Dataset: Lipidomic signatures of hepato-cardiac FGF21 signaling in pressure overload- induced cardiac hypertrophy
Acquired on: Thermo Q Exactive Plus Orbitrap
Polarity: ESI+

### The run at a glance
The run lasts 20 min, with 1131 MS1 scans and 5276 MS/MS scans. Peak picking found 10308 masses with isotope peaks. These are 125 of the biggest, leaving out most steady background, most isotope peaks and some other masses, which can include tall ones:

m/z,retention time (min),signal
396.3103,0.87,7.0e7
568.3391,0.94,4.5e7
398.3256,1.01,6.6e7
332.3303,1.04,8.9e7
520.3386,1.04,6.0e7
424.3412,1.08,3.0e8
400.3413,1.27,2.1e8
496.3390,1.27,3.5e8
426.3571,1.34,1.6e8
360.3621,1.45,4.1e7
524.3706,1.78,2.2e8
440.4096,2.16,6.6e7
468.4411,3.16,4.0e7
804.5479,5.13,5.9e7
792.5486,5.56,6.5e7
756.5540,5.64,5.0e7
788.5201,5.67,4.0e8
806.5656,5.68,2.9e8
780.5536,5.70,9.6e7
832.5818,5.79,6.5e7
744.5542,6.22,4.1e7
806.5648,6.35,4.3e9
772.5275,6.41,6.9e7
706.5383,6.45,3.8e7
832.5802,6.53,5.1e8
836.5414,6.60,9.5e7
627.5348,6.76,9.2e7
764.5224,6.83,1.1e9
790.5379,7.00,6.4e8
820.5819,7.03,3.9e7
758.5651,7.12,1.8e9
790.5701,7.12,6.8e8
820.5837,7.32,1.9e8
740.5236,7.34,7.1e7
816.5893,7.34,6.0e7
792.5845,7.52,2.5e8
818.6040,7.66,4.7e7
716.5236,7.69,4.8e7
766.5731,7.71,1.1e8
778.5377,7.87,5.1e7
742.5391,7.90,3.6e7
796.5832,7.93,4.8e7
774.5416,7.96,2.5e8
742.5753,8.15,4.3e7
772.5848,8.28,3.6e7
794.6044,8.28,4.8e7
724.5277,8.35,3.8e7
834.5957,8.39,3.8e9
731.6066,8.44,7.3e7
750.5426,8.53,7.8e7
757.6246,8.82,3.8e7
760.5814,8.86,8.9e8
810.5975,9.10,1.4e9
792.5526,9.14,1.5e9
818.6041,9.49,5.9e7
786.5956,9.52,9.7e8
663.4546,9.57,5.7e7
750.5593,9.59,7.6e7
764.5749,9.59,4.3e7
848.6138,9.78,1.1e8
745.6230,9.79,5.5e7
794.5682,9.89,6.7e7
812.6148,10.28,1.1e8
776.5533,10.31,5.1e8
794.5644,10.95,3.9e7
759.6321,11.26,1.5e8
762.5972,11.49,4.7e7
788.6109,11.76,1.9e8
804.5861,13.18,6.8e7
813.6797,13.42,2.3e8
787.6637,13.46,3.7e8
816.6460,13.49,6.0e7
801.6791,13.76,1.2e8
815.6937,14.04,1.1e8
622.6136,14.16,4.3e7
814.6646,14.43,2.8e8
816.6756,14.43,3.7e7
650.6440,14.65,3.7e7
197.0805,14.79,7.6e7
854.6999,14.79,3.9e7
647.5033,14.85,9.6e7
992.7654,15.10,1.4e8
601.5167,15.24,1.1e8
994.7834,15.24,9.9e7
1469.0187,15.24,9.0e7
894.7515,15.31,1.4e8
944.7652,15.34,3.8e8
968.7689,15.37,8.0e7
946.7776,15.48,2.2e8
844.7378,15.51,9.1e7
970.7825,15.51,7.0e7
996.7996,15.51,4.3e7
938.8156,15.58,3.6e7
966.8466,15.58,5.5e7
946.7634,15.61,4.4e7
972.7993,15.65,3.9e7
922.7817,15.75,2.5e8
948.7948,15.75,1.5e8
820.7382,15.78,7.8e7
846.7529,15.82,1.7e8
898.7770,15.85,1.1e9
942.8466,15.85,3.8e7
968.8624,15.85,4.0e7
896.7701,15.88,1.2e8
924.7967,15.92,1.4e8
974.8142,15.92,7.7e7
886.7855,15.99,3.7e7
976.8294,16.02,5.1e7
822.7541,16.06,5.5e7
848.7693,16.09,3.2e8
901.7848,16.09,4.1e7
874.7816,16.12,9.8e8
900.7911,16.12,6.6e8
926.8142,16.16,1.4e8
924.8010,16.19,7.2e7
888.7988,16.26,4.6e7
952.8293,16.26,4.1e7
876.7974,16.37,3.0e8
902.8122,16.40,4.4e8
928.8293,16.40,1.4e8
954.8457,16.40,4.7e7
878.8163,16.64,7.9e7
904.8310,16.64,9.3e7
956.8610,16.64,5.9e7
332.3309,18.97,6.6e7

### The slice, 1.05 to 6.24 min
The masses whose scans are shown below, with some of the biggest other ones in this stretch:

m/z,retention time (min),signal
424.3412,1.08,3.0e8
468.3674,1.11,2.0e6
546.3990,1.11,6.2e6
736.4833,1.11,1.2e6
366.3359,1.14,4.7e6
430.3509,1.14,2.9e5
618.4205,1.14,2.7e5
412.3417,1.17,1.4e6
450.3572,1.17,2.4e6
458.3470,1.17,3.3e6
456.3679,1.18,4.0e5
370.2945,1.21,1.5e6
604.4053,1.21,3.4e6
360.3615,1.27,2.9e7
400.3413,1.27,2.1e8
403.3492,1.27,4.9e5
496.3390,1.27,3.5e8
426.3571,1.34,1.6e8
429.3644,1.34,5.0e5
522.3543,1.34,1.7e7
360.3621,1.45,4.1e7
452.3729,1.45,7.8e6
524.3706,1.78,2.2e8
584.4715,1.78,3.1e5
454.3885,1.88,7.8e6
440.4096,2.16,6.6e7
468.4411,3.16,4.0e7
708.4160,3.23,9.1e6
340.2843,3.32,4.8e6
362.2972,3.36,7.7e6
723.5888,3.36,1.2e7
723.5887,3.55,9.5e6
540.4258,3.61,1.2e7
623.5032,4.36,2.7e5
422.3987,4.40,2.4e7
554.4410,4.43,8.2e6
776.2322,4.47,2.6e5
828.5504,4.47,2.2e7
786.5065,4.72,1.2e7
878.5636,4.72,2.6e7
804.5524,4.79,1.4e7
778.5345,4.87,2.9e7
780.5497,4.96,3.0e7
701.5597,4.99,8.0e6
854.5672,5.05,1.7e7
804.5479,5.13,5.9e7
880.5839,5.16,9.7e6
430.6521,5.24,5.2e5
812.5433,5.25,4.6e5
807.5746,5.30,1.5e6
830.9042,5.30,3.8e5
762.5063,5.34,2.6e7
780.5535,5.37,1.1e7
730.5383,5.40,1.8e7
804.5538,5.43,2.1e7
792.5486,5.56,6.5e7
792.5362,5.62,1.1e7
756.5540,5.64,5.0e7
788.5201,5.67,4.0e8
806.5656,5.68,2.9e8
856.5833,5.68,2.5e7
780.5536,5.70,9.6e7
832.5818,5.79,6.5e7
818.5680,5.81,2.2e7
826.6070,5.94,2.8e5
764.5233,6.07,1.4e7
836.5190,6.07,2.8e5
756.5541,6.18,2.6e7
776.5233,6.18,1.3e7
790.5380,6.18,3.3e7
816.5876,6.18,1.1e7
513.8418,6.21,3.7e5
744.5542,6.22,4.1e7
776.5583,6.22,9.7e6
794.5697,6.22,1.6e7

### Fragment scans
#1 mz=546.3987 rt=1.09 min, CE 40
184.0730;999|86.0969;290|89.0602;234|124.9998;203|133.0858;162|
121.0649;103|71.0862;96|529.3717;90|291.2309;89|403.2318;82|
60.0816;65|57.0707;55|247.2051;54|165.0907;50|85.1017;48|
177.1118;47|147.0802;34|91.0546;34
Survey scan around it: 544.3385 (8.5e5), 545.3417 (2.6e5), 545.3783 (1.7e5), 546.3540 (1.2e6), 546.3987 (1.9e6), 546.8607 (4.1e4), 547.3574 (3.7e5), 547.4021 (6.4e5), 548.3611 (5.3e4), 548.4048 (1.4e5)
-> By mass alone: 89.0602 C4H9O2+, 86.0969 C5H12N+, 71.0862 C5H11+, 60.0816 C3H10N+, 57.0707 C4H9+. Possible markers: 89.0602 (polyethylene glycol unit). No formula scored well. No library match.

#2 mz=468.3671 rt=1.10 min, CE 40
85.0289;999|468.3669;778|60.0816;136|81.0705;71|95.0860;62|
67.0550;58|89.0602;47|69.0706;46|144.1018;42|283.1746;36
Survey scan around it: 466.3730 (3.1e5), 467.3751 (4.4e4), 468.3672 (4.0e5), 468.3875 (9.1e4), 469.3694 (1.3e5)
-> Level 3: CAR 20:2;O | C27H49NO5 | [M+H]+.
Peaks: 60.0816 C3H10N+ | 67.0550 C5H7+ | 69.0706 C5H9+ | 81.0705 C6H9+ | 85.0289 C4H5O2+ | 95.0860 C7H11+ | 144.1018 C7H14NO2+ | 468.3669 precursor

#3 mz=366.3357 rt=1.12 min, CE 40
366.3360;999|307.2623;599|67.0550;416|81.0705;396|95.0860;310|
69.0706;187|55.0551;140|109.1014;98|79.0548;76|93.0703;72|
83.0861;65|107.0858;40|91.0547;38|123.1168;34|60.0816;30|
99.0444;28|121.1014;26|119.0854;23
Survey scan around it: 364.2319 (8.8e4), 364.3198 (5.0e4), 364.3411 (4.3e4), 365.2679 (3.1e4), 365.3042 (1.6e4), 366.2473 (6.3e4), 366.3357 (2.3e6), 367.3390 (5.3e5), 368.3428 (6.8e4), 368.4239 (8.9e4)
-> The ion is C23H44NO2+.
Peaks: 55.0551 C4H7+ | 60.0816 C3H10N+ | 67.0550 C5H7+ | 69.0706 C5H9+ | 79.0548 C6H7+ | 81.0705 C6H9+ | 83.0861 C6H11+ | 91.0547 C7H7+ | 93.0703 C7H9+ | 95.0860 C7H11+ | 99.0444 C5H7O2+ | 107.0858 C8H11+ | 109.1014 C8H13+ | 121.1014 C9H13+ | 123.1168 C9H15+ | 307.2623 C20H35O2+ | 366.3360 precursor

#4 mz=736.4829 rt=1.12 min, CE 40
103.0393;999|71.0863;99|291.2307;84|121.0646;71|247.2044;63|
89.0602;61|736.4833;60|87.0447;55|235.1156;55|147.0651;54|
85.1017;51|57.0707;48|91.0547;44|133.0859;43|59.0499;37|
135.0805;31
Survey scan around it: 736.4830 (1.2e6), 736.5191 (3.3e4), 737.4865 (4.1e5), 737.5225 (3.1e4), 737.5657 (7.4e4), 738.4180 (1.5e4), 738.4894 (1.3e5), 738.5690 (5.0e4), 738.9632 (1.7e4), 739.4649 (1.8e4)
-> Ion C37H70NO13+, likely [M+NH4]+ of C37H66O13; structure open. Likely class: Phenol ethers.
Peaks: 57.0707 C4H9+ | 71.0863 C5H11+ | 85.1017 C6H13+ | 87.0447 C4H7O2+ | 89.0602 C4H9O2+ | 91.0547 C7H7+ | 103.0393 C4H7O3+ | 121.0646 C8H9O+ | 133.0859 C6H13O3+ | 147.0651 C6H11O4+ | 736.4833 precursor
Possible structures for C37H66O13 [M+NH4]+ (probability): 0.45 CCCCCCCCCc1ccc(OCCOCCOCCOCCOCCOCCOCCOCCOCCOCCOCC(=O)O)cc1 | 0.07 CCC(C)CCC(CC)c1ccc(OCCOCCOCCOCCOCCOCCOCCOCCOCCOCCOCC(=O)O)cc1 | 0.48 not listed

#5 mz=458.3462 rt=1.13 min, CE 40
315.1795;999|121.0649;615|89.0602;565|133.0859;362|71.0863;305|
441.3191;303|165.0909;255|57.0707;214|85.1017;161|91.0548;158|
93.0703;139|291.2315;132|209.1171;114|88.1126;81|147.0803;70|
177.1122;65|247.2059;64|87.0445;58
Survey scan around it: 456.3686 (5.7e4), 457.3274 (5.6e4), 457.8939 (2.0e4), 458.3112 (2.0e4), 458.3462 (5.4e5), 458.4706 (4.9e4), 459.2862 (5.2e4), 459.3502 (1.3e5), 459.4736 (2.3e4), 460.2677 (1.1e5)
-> The ion is C25H48NO6+.
Peaks: 57.0707 C4H9+ | 71.0863 C5H11+ | 85.1017 C6H13+ | 87.0445 C4H7O2+ | 91.0548 C7H7+ | 93.0703 C7H9+ | 121.0649 C8H9O+ | 147.0803 C10H11O+ | 165.0909 C10H13O2+ | 209.1171 C12H17O3+ | 247.2059 C17H27O+ | 315.1795 C16H27O6+

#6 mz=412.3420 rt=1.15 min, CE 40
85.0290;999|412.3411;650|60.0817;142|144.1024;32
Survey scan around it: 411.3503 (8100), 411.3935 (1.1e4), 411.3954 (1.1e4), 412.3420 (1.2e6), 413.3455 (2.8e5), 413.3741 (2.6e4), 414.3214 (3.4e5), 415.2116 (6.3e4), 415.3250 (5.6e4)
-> Lipid: CAR 17:1 (C24H45NO4, [M+H]+).
Peaks: 60.0817 C3H10N+ | 85.0290 C4H5O2+ | 412.3411 precursor

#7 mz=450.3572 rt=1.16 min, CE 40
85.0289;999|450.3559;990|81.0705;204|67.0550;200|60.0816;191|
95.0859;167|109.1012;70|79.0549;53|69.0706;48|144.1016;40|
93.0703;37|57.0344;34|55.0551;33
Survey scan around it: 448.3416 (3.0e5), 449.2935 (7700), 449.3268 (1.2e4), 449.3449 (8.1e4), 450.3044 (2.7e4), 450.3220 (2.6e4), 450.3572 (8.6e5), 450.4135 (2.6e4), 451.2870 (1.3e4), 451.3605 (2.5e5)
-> CAR 20:3, C27H47NO4, [M+H]+; acylcarnitine by its class-specific fragments.
Peaks: 60.0816 C3H10N+ | 67.0550 C5H7+ | 69.0706 C5H9+ | 79.0549 C6H7+ | 81.0705 C6H9+ | 85.0289 C4H5O2+ | 95.0859 C7H11+ | 109.1012 C8H13+ | 450.3559 precursor

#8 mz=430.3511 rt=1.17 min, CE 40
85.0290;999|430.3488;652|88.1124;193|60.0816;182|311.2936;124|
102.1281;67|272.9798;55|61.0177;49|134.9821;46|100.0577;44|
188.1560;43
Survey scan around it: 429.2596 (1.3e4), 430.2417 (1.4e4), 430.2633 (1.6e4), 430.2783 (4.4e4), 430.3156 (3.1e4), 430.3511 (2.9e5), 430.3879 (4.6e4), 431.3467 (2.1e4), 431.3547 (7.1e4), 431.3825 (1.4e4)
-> Fragments are those of a acylcarnitine. Mass fits CAR 17:0;O, C24H47NO5, as [M+H]+.
Peaks: 60.0816 C3H10N+ | 85.0290 C4H5O2+ | 88.1124 C5H14N+ | 102.1281 C6H16N+

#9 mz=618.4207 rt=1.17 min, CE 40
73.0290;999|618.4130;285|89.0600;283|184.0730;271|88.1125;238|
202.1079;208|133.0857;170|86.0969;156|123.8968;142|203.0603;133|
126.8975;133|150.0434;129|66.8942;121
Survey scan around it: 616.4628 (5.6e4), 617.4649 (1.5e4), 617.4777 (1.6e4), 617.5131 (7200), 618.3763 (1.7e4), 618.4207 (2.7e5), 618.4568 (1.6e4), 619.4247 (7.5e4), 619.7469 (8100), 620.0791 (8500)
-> Tentative composition C32H60NO10+. A better scan would help confirm this.
Peaks: 73.0290 C3H5O2+ | 89.0600 C4H9O2+ | 133.0857 C6H13O3+ | 202.1079 C9H16NO4+

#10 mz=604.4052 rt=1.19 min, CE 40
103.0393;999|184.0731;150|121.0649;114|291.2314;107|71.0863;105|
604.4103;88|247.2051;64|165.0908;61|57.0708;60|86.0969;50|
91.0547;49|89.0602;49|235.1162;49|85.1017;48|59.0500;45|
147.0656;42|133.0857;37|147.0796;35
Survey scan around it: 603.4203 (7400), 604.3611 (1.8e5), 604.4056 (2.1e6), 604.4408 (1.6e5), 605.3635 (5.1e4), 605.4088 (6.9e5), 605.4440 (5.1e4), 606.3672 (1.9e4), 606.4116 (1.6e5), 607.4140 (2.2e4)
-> The ion is C31H58NO10+. Likely class: Phenol ethers.
Peaks: 57.0708 C4H9+ | 59.0500 C3H7O+ | 71.0863 C5H11+ | 85.1017 C6H13+ | 89.0602 C4H9O2+ | 91.0547 C7H7+ | 103.0393 C4H7O3+ | 121.0649 C8H9O+ | 147.0656 C6H11O4+ | 165.0908 C10H13O2+ | 247.2051 C17H27O+ | 291.2314 C19H31O2+ | 604.4103 precursor

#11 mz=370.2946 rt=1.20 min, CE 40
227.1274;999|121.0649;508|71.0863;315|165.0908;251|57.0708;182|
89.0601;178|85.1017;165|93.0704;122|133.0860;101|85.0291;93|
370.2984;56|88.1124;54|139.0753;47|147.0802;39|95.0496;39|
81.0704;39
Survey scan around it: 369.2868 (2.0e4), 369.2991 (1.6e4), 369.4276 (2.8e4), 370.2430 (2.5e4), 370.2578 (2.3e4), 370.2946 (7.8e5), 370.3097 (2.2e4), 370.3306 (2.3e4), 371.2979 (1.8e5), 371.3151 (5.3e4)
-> The ion is C21H40NO4+. Likely class: Phenol ethers.
Peaks: 57.0708 C4H9+ | 71.0863 C5H11+ | 85.0291 C4H5O2+ | 85.1017 C6H13+ | 93.0704 C7H9+ | 121.0649 C8H9O+ | 139.0753 C8H11O2+ | 165.0908 C10H13O2+ | 227.1274 C12H19O4+ | 370.2984 precursor

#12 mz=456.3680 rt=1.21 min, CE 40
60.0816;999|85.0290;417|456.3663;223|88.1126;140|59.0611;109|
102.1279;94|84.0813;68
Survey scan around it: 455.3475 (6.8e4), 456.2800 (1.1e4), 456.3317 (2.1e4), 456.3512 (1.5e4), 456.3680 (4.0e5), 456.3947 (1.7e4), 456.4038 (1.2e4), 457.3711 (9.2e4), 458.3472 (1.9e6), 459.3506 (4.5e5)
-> [M+H]+ of CAR 19:1;O, C26H49NO5 (rule-based lipid annotation).
Peaks: 60.0816 C3H10N+ | 84.0813 C5H10N+ | 85.0290 C4H5O2+ | 88.1126 C5H14N+ | 102.1279 C6H16N+ | 456.3663 precursor

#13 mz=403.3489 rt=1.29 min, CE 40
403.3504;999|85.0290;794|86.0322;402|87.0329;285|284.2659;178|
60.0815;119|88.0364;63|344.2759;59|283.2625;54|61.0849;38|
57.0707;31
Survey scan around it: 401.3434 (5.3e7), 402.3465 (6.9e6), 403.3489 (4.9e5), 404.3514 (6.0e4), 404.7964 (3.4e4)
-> By mass alone: 85.0290 C4H5O2+, 60.0815 C3H10N+. Possible markers: 85.0290 (the acylcarnitine marker). No formula scored well. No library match.

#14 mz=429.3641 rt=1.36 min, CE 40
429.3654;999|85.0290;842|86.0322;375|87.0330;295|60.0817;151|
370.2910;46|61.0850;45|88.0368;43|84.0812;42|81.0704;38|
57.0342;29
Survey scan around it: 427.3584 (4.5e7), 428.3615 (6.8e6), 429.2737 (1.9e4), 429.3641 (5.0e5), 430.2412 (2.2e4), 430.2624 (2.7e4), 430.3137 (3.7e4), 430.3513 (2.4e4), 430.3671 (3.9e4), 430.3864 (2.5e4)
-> By mass alone: 85.0290 C4H5O2+, 60.0817 C3H10N+. Possible markers: 85.0290 (the acylcarnitine marker). No formula scored well. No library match.

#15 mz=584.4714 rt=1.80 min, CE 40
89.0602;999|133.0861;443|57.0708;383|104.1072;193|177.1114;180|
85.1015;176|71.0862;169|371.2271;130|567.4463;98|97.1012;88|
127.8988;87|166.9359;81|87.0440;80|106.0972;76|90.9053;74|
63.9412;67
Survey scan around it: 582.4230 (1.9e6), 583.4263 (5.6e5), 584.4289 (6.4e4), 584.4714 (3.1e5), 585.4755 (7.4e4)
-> [M+NH4]+ of C30H62O9; a weak lead is CCCCCCCCCCCCCCOCCOCCOCCOCCOCCOCCOCCOCCO or something close to it.
Peaks: 57.0708 C4H9+ | 71.0862 C5H11+ | 85.1015 C6H13+ | 87.0440 C4H7O2+ | 89.0602 C4H9O2+ | 97.1012 C7H13+ | 133.0861 C6H13O3+ | 371.2271 C16H35O9+ | 567.4463 C30H63O9+

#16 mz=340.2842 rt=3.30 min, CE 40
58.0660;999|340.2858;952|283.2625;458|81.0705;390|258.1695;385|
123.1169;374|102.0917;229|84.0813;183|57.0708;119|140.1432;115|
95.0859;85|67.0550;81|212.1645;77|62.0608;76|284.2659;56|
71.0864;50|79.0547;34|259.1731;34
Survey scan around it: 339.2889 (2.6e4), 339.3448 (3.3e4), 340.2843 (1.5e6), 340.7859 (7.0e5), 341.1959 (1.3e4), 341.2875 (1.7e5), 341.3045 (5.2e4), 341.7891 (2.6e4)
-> Reads as multiply charged ion. Another ion of the same compound would help confirm this.

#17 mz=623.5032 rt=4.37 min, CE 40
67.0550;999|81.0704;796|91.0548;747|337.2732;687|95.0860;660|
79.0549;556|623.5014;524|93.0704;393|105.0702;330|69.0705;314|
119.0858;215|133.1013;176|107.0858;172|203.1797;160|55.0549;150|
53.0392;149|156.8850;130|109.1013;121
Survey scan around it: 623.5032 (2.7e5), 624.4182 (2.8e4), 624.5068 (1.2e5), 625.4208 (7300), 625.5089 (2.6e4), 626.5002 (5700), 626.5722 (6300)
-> Tentative composition C41H67O4+.
Peaks: 53.0392 C4H5+ | 55.0549 C4H7+ | 67.0550 C5H7+ | 69.0705 C5H9+ | 79.0549 C6H7+ | 81.0704 C6H9+ | 91.0548 C7H7+ | 93.0704 C7H9+ | 95.0860 C7H11+ | 105.0702 C8H9+ | 107.0858 C8H11+ | 109.1013 C8H13+ | 119.0858 C9H11+ | 133.1013 C10H13+ | 203.1797 C15H23+ | 337.2732 C21H37O3+ | 623.5014 precursor

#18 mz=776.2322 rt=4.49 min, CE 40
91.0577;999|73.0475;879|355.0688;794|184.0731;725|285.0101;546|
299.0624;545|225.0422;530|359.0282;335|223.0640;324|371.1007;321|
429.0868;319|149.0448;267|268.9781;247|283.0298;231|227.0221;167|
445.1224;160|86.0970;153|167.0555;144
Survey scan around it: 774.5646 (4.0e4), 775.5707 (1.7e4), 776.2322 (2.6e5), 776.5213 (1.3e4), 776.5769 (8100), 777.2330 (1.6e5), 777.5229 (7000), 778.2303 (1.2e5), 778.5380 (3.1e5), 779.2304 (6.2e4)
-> Reads as siloxane background ion.

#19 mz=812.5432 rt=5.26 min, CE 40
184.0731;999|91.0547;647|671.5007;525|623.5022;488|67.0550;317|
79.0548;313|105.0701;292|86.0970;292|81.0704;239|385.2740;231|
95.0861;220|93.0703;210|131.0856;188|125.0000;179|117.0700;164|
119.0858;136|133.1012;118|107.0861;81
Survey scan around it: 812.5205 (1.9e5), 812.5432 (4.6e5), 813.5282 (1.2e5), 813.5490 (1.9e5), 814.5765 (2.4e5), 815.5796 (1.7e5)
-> The ion is C44H79NO10P+. Likely class: Glycerophospholipids.
Peaks: 67.0550 C5H7+ | 79.0548 C6H7+ | 81.0704 C6H9+ | 86.0970 C5H12N+ | 91.0547 C7H7+ | 93.0703 C7H9+ | 95.0861 C7H11+ | 105.0701 C8H9+ | 107.0861 C8H11+ | 117.0700 C9H9+ | 119.0858 C9H11+ | 125.0000 C2H6O4P+ | 131.0856 C10H11+ | 133.1012 C10H13+ | 184.0731 C5H15NO4P+ | 671.5007 C38H72O7P+

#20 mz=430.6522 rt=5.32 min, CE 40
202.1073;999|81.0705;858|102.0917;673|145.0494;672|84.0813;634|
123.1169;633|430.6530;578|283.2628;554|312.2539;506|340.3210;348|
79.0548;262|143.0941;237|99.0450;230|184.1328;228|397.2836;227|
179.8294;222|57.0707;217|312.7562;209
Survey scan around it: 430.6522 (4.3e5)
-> By mass alone: 123.1169 C9H15+, 99.0450 C5H7O2+, 84.0813 C5H10N+, 81.0705 C6H9+, 79.0548 C6H7+, 57.0707 C4H9+. Possible markers: 84.0813 (lysine or pipecolate immonium). No formula scored well. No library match.

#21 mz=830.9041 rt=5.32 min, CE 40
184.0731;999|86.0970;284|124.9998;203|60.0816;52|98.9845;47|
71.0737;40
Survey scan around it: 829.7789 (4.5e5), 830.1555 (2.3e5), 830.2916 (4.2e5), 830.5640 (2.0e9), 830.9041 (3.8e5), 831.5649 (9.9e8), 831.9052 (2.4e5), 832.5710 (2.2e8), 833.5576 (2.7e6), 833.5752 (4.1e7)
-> By mass alone: 86.0970 C5H12N+, 60.0816 C3H10N+. No formula scored well. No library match. The spectrum may be mixed.

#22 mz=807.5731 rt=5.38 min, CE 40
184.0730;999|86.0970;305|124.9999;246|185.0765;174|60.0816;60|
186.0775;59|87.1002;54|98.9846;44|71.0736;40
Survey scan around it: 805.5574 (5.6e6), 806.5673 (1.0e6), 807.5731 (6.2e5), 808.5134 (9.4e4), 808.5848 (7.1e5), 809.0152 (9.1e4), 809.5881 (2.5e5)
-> Likely the lipid PC 38:6 (C46H80NO8P, [M+H]+). The selected precursor is its M+1 isotope peak.

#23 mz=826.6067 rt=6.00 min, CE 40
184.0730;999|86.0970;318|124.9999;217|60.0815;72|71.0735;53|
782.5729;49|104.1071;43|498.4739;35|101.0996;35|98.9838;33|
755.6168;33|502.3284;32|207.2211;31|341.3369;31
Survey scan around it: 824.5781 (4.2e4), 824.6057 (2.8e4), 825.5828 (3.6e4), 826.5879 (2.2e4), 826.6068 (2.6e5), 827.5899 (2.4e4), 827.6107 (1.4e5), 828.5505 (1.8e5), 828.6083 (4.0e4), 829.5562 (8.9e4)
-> By mass alone: 86.0970 C5H12N+, 60.0815 C3H10N+. No formula scored well. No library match.

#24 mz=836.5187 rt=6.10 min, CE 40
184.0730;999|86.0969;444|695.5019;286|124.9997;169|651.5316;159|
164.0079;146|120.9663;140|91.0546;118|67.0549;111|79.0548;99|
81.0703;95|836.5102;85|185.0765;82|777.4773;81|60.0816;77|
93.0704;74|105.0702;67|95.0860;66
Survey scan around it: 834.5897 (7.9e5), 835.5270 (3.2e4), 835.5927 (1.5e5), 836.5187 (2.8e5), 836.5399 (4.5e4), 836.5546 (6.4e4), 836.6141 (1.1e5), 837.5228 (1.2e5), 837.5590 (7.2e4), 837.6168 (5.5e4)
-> Losses from the precursor: C2H8NO4P to 695.5019. By mass alone: 105.0702 C8H9+, 95.0860 C7H11+, 93.0704 C7H9+, 91.0546 C7H7+, 86.0969 C5H12N+, 81.0703 C6H9+, 79.0548 C6H7+, 67.0549 C5H7+, 60.0816 C3H10N+. No formula scored well. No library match.

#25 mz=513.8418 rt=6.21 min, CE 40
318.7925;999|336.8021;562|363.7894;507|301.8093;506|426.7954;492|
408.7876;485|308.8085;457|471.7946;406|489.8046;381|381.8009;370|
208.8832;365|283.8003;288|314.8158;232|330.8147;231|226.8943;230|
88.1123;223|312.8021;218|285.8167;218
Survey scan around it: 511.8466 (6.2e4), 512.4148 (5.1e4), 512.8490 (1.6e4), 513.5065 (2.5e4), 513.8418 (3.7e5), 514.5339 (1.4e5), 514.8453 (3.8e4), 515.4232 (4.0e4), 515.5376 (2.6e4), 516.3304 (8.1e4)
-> Reads as inorganic or metal-containing ion.

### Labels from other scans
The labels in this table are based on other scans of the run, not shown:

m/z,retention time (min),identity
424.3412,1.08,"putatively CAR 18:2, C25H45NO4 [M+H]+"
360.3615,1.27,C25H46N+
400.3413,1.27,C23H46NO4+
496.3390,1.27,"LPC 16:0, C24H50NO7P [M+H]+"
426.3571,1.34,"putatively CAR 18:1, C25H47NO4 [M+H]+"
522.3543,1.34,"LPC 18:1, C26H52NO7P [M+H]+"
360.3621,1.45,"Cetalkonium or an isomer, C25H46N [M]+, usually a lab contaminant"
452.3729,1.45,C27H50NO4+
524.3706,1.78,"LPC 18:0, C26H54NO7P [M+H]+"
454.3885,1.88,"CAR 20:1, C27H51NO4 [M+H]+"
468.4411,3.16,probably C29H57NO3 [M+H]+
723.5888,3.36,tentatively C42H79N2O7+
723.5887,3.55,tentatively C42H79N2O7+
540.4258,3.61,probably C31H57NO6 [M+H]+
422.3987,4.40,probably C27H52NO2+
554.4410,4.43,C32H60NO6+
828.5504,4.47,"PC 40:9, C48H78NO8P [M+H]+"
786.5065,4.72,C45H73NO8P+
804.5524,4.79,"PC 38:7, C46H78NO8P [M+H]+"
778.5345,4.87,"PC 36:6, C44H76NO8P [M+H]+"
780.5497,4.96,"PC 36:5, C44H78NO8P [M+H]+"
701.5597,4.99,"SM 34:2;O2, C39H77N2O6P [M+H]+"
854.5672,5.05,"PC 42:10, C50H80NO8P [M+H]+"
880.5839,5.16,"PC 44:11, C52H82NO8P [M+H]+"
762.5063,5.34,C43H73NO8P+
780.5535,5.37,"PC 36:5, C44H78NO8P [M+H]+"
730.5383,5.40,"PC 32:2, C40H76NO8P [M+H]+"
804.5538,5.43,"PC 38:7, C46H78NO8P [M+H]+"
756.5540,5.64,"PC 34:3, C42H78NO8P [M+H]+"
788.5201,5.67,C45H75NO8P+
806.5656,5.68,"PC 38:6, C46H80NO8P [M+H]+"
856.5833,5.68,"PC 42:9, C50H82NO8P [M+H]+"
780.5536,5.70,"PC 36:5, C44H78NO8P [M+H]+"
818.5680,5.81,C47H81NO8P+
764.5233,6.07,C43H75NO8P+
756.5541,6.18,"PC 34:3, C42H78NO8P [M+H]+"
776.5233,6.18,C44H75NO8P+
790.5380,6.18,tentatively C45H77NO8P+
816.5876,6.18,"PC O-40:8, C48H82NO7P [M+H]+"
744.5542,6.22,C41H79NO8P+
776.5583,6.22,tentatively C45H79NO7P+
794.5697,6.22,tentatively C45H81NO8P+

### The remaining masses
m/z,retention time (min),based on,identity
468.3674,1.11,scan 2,"CAR 20:2;O, C27H49NO5 [M+H]+"
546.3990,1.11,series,"probably a PEG-type polymer or detergent, in a series 44.026 Da apart in neutral mass"
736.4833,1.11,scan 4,"probably C37H66O13 [M+NH4]+, in a PEG-type series, so probably a contaminant"
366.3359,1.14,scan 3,C23H44NO2+
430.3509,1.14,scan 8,"CAR 17:0;O, C24H47NO5 [M+H]+"
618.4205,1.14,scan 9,tentatively C32H60NO10+
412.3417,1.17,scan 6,"CAR 17:1, C24H45NO4 [M+H]+"
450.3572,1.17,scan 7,"CAR 20:3, C27H47NO4 [M+H]+"
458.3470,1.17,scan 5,"C25H48NO6+, in a PEG-type series, so probably a contaminant"
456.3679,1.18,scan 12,"CAR 19:1;O, C26H49NO5 [M+H]+"
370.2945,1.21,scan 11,"C21H40NO4+, in a PEG-type series, so probably a contaminant"
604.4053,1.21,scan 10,"C31H58NO10+, in a PEG-type series, so probably a contaminant"
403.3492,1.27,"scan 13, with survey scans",probably an isotope peak of 400.3413
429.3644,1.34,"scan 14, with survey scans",probably an isotope peak of 426.3571
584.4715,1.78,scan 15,"tentatively CCCCCCCCCCCCCCOCCOCCOCCOCCOCCOCCOCCOCCO or an isomer, C30H62O9 [M+NH4]+, usually a lab contaminant"
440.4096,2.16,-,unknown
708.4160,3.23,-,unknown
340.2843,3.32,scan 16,probably a multiply charged ion
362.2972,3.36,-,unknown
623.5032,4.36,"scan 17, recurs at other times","tentatively C41H67O4+ (perhaps background, or a peak's tail)"
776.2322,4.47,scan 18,probably a siloxane background ion
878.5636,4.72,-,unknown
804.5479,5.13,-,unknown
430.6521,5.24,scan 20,unknown
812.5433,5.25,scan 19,C44H79NO10P+
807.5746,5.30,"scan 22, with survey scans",probably an isotope peak of 806.5701
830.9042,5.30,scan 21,unknown
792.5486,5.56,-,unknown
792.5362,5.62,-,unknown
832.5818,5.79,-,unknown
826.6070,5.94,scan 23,unknown
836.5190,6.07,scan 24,unknown
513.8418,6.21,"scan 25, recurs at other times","probably an inorganic or metal-containing ion (perhaps background, or a peak's tail)"